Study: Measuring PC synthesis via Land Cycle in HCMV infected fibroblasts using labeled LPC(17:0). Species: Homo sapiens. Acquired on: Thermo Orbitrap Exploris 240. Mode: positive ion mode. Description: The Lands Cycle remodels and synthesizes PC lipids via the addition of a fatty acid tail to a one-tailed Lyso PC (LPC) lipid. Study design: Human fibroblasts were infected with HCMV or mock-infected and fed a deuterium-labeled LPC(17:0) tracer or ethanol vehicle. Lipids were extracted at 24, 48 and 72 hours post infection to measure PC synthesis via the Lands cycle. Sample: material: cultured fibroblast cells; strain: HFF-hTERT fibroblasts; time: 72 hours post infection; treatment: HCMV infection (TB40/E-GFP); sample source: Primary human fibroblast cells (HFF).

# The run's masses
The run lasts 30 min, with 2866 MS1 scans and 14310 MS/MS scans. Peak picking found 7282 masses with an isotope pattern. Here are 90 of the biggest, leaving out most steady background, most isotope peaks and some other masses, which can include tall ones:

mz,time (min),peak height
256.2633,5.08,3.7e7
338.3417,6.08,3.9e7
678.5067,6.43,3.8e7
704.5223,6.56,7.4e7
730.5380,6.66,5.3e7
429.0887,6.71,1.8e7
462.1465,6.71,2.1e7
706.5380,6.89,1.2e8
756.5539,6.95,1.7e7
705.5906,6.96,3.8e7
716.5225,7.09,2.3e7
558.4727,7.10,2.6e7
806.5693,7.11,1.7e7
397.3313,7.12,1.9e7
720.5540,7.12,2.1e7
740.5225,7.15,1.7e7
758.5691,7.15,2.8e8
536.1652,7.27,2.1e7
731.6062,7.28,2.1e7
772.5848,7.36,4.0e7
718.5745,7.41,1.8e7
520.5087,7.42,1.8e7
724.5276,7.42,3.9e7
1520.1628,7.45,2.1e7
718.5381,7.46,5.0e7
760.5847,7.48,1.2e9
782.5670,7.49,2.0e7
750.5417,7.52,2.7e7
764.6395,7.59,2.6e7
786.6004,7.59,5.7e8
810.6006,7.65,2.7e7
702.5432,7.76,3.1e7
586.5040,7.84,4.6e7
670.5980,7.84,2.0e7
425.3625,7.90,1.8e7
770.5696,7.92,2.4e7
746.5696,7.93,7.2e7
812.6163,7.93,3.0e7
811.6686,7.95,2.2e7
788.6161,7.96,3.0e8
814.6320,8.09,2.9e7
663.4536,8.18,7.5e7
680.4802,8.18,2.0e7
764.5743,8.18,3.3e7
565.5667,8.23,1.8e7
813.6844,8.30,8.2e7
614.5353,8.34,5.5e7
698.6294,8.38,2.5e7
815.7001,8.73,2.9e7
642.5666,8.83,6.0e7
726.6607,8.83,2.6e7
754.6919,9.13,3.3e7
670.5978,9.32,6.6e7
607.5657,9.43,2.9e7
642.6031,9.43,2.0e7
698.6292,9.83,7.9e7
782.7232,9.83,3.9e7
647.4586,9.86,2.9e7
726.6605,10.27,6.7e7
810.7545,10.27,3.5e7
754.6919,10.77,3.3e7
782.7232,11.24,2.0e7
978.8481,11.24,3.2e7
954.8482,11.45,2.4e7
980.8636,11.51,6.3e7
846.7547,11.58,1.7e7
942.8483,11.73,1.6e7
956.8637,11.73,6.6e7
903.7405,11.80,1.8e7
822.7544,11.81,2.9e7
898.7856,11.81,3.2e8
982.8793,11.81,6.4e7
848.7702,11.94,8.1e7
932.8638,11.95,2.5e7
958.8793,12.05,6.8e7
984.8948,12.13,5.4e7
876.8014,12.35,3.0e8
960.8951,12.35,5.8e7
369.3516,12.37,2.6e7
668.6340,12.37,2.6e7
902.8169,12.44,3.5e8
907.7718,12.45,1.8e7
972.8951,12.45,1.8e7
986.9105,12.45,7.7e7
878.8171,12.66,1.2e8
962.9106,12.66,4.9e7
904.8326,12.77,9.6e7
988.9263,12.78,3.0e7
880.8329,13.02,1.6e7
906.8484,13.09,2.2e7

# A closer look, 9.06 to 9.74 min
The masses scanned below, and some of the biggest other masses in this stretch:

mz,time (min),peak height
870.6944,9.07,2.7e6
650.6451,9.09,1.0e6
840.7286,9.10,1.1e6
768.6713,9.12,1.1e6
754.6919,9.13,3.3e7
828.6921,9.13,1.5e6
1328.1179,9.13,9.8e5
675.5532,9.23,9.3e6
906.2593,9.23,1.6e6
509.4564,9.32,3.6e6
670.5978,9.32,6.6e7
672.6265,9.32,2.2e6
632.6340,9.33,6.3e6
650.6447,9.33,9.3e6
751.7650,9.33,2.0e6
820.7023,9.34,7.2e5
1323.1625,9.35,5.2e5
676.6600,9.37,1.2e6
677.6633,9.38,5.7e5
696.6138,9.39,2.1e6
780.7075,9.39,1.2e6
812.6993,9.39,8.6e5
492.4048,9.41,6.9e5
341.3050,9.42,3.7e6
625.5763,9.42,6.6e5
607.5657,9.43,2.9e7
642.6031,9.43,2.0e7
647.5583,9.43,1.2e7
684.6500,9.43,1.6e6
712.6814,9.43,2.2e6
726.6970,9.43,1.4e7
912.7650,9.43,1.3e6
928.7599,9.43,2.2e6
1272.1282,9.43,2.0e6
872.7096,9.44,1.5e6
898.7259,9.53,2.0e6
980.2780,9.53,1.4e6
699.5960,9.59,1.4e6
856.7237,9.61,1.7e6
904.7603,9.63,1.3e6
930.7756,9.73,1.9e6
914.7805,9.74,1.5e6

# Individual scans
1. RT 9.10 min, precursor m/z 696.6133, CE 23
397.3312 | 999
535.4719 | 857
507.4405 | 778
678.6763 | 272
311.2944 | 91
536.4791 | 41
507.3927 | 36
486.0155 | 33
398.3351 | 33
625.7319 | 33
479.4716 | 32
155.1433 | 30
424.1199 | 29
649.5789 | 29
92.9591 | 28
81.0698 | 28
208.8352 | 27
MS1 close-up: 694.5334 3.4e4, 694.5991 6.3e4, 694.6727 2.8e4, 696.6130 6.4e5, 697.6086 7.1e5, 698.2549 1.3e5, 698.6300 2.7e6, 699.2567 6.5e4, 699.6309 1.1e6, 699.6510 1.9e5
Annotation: Likely formula C42H78O6 ([M+NH4]+, ion C42H82NO6+). Confidence 0.99. Likely class: Glycerolipids.

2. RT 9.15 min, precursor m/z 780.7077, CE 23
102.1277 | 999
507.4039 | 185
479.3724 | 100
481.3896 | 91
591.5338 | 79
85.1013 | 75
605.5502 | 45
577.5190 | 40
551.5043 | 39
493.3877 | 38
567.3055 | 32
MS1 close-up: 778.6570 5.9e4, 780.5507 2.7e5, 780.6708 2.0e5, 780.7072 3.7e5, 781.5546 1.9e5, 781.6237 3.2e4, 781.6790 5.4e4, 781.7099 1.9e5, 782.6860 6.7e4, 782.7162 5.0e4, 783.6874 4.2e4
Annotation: Not annotated. The spectrum may be mixed.

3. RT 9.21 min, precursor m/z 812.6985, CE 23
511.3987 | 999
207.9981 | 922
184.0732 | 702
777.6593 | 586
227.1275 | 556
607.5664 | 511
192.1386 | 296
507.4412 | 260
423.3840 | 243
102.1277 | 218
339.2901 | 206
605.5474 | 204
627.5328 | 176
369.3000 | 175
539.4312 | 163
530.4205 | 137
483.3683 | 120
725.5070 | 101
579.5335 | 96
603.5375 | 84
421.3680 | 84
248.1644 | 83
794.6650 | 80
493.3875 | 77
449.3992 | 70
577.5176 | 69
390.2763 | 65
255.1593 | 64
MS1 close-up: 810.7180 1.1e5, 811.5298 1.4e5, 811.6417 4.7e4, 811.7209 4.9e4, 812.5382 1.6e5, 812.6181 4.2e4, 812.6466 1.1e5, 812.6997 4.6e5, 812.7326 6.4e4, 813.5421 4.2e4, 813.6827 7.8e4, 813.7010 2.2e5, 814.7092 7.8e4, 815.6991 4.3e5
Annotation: Mass differences fit H2O + NH3 to 777.6593.

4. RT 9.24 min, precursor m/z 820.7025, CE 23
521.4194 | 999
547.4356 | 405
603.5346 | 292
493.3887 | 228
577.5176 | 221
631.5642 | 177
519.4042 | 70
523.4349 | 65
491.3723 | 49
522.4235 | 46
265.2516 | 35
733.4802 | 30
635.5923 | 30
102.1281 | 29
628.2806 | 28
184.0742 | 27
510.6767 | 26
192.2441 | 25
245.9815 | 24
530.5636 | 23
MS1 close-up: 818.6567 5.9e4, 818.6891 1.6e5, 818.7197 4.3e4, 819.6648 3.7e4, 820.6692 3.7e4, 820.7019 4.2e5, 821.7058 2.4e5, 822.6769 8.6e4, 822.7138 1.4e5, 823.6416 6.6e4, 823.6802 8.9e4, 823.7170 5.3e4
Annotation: Best ion formula, uncertain: C50H94NO7+.

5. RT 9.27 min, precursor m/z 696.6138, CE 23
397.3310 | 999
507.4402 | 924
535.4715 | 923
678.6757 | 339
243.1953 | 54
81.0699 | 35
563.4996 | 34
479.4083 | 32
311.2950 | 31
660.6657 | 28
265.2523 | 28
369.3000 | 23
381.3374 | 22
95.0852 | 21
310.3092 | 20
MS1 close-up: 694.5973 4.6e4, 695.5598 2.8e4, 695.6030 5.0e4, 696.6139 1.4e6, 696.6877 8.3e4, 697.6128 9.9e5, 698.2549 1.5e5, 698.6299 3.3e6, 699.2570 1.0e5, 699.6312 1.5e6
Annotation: Likely formula C42H78O6 ([M+NH4]+, ion C42H82NO6+). Confidence 0.99.

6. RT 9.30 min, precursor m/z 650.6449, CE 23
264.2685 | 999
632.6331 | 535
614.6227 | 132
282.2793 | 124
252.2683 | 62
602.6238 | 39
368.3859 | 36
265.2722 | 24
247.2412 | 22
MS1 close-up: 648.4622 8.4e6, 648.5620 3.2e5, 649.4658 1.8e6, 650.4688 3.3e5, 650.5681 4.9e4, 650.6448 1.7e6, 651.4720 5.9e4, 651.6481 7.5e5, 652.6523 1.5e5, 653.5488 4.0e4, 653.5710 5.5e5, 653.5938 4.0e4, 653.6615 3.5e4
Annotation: Cer 18:1;O2/24:0, C42H83NO3, [M+H]+; ceramide by its class-specific fragments. Double-bond positions are not determined.

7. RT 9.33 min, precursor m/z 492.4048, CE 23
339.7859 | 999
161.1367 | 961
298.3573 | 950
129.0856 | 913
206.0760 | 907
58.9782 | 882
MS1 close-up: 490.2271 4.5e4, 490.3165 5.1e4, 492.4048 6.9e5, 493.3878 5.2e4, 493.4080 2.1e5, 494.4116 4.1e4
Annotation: Best ion formula, uncertain: C30H54NO4+. A better scan would help confirm this. Some main peaks are unassigned, so the spectrum may be mixed.

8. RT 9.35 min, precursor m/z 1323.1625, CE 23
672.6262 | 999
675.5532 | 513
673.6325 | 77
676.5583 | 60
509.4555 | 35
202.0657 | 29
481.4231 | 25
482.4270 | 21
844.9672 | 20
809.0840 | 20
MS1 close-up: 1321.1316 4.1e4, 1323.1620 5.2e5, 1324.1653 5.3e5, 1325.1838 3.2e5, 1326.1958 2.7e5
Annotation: Best ion formula, uncertain: C80H156NO12+. This ion alone may not settle the call. Some main peaks are unassigned, so the spectrum may be mixed.

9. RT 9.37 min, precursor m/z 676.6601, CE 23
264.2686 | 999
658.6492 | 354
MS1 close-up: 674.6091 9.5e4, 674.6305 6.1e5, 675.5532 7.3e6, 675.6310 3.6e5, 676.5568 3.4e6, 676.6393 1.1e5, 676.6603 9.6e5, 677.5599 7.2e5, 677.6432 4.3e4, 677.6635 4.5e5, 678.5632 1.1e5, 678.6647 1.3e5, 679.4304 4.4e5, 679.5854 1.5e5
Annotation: Best ion formula, uncertain: C44H86NO3+. Confidence 0.82. Likely class: Sphingolipids. The spectrum may be mixed.

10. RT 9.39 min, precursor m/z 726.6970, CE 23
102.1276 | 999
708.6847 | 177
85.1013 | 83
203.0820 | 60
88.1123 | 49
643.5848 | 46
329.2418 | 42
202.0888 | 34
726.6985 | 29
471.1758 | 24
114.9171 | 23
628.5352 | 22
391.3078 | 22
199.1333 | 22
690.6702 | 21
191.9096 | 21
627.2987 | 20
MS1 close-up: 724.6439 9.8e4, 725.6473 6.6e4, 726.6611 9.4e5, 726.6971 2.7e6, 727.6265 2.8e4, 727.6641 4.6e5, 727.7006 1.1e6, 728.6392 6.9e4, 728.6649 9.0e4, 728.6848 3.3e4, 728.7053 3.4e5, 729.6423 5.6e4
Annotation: Best ion formula, uncertain: C45H92NO5+. A better scan would help confirm this. Confidence 0.89.

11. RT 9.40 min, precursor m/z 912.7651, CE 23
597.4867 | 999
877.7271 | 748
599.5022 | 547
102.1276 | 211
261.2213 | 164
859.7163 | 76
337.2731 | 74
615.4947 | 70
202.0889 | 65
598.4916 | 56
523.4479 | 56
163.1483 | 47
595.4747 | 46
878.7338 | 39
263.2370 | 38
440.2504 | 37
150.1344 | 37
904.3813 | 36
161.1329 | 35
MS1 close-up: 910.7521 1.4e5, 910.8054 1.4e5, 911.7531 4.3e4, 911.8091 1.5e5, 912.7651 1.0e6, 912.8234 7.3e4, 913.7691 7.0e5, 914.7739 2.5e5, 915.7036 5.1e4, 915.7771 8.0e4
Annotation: The ion is C57H102NO7+. Confidence 0.98. Likely class: Glycerolipids.

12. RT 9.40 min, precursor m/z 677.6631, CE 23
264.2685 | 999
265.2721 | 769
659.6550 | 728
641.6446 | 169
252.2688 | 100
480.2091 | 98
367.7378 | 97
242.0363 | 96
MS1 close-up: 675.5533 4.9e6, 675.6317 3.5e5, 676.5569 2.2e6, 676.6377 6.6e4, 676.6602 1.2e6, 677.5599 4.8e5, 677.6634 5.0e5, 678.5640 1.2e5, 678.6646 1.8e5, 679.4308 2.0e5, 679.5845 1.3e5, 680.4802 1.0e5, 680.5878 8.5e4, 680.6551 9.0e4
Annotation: Best ion formula, uncertain: C44H86NO3+. What was isolated is the M+1 isotope of that ion.

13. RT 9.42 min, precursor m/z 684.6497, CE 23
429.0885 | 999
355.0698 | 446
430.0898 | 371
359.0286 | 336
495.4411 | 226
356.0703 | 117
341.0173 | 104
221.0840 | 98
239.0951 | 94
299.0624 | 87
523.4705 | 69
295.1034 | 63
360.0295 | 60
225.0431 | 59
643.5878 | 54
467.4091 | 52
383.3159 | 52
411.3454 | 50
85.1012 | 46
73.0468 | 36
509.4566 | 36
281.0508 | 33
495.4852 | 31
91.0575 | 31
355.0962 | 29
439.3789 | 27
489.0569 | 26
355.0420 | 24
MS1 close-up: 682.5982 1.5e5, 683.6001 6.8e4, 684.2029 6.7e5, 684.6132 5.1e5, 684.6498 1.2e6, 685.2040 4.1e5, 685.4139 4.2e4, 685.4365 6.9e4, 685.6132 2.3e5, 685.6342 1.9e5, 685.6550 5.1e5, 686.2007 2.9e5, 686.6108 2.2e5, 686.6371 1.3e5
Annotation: Best ion formula, uncertain: C42H86NO5+. This spectrum alone may not be enough to confirm it. Some main peaks are unassigned, so the spectrum may be mixed. The spectrum may be mixed.

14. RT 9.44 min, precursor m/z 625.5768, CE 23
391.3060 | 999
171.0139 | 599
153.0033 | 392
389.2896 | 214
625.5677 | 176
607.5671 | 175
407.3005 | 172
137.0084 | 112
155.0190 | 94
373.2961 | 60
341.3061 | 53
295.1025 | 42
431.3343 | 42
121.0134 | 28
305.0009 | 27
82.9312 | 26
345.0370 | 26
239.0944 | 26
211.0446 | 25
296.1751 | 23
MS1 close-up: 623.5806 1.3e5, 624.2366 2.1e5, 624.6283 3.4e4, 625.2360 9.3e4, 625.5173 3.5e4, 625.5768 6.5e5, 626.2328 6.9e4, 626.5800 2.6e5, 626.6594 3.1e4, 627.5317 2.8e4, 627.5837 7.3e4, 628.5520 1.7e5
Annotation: The ion is C39H77O5+. A better scan would help confirm this. Some main peaks are unassigned, so the spectrum may be mixed.

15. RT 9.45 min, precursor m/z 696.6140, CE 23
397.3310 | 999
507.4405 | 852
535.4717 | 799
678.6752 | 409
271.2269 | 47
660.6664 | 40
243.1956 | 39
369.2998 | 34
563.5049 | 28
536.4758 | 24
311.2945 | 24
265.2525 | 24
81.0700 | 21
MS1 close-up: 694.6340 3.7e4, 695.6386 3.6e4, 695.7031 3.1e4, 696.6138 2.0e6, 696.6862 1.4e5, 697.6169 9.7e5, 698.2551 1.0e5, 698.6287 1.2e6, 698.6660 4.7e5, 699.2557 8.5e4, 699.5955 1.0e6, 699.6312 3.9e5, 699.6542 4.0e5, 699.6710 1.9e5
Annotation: Likely formula C42H78O6 ([M+NH4]+, ion C42H82NO6+). Confidence 0.99. Likely class: Glycerolipids.

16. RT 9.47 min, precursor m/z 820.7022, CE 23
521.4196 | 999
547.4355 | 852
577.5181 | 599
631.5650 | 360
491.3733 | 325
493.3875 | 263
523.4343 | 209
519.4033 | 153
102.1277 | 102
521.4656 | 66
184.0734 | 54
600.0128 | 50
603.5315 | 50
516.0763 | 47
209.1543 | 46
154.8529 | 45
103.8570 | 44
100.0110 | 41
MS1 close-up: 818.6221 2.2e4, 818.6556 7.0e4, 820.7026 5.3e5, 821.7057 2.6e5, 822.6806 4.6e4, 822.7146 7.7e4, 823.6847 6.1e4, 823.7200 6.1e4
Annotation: Best ion formula, uncertain: C50H94NO7+.

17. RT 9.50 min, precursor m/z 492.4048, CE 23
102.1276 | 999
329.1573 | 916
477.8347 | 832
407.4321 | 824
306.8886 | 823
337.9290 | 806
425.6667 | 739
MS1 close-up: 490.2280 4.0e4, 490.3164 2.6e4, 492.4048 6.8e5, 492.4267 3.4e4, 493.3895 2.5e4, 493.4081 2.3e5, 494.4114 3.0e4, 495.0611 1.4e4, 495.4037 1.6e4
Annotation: Best ion formula, uncertain: C30H54NO4+. Some main peaks are unassigned, so the spectrum may be mixed.

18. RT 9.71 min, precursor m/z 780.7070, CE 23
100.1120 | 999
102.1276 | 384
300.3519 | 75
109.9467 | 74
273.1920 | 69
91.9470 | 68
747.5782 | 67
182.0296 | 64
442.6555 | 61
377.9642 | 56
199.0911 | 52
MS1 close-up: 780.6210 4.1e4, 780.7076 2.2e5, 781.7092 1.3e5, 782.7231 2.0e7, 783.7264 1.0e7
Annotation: No confident match or formula.

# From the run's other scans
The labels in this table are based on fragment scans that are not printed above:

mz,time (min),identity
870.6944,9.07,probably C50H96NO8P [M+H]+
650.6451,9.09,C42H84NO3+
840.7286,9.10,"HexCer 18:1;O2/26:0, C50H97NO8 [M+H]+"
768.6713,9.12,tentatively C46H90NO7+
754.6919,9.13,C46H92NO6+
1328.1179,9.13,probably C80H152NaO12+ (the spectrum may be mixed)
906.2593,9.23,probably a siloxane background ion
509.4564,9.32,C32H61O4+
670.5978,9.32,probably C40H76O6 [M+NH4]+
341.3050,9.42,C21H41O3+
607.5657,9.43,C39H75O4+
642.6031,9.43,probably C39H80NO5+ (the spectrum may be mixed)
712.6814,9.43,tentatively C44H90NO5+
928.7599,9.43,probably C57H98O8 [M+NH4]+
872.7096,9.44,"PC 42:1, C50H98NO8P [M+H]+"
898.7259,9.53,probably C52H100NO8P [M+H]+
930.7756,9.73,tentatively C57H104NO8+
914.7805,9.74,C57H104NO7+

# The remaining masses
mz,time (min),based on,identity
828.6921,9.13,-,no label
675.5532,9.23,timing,probably [M+Na]+ of the molecule that gives 670.5978 (C40H76O6)
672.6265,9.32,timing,probably [M+Na]+ of the molecule that gives 650.6447 (Cer 18:1;O2/24:0)
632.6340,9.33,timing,probably [M+H-H2O]+ of the molecule that gives 650.6447 (Cer 18:1;O2/24:0)
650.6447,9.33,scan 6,"Cer 18:1;O2/24:0, C42H83NO3 [M+H]+"
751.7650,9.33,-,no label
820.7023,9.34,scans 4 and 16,tentatively C50H94NO7+
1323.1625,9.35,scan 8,tentatively C80H156NO12+ (the spectrum may be mixed)
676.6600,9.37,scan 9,tentatively C44H86NO3+ (the spectrum may be mixed)
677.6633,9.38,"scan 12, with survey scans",probably an isotope peak of 676.6600
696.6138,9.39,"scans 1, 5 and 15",probably C42H78O6 [M+NH4]+
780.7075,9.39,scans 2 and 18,no label
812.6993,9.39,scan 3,no label
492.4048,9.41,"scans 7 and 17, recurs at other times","tentatively C30H54NO4+ (the spectrum may be mixed) (perhaps background, or a peak's tail)"
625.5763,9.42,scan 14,"probably C39H77O5+ (the spectrum may be mixed), which with 647.5583 and 1272.1282 fits [M+H]+ of C39H76O5"
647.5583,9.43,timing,probably [M+Na]+ of the molecule that gives 625.5763 (C39H76O5)
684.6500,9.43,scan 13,tentatively C42H86NO5+ (the spectrum may be mixed)
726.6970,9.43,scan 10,tentatively C45H92NO5+
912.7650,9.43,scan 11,C57H102NO7+
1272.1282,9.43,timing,probably [2M+Na]+ of the molecule that gives 625.5763 (C39H76O5)
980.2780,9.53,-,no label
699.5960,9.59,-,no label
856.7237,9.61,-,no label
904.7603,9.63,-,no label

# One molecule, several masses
- At 9.32 min, 2 masses probably come from one molecule, C40H76O6: 670.5978 [M+NH4]+ and 675.5532 [M+Na]+.
- At 9.33 min, 3 masses probably come from one molecule, Cer 18:1;O2/24:0 (C42H83NO3): 650.6447 [M+H]+, 672.6265 [M+Na]+ and 632.6340 [M+H-H2O]+.
- At 9.42 min, 3 masses probably come from one molecule, C39H76O5: 625.5763 [M+H]+, 647.5583 [M+Na]+ and 1272.1282 [2M+Na]+.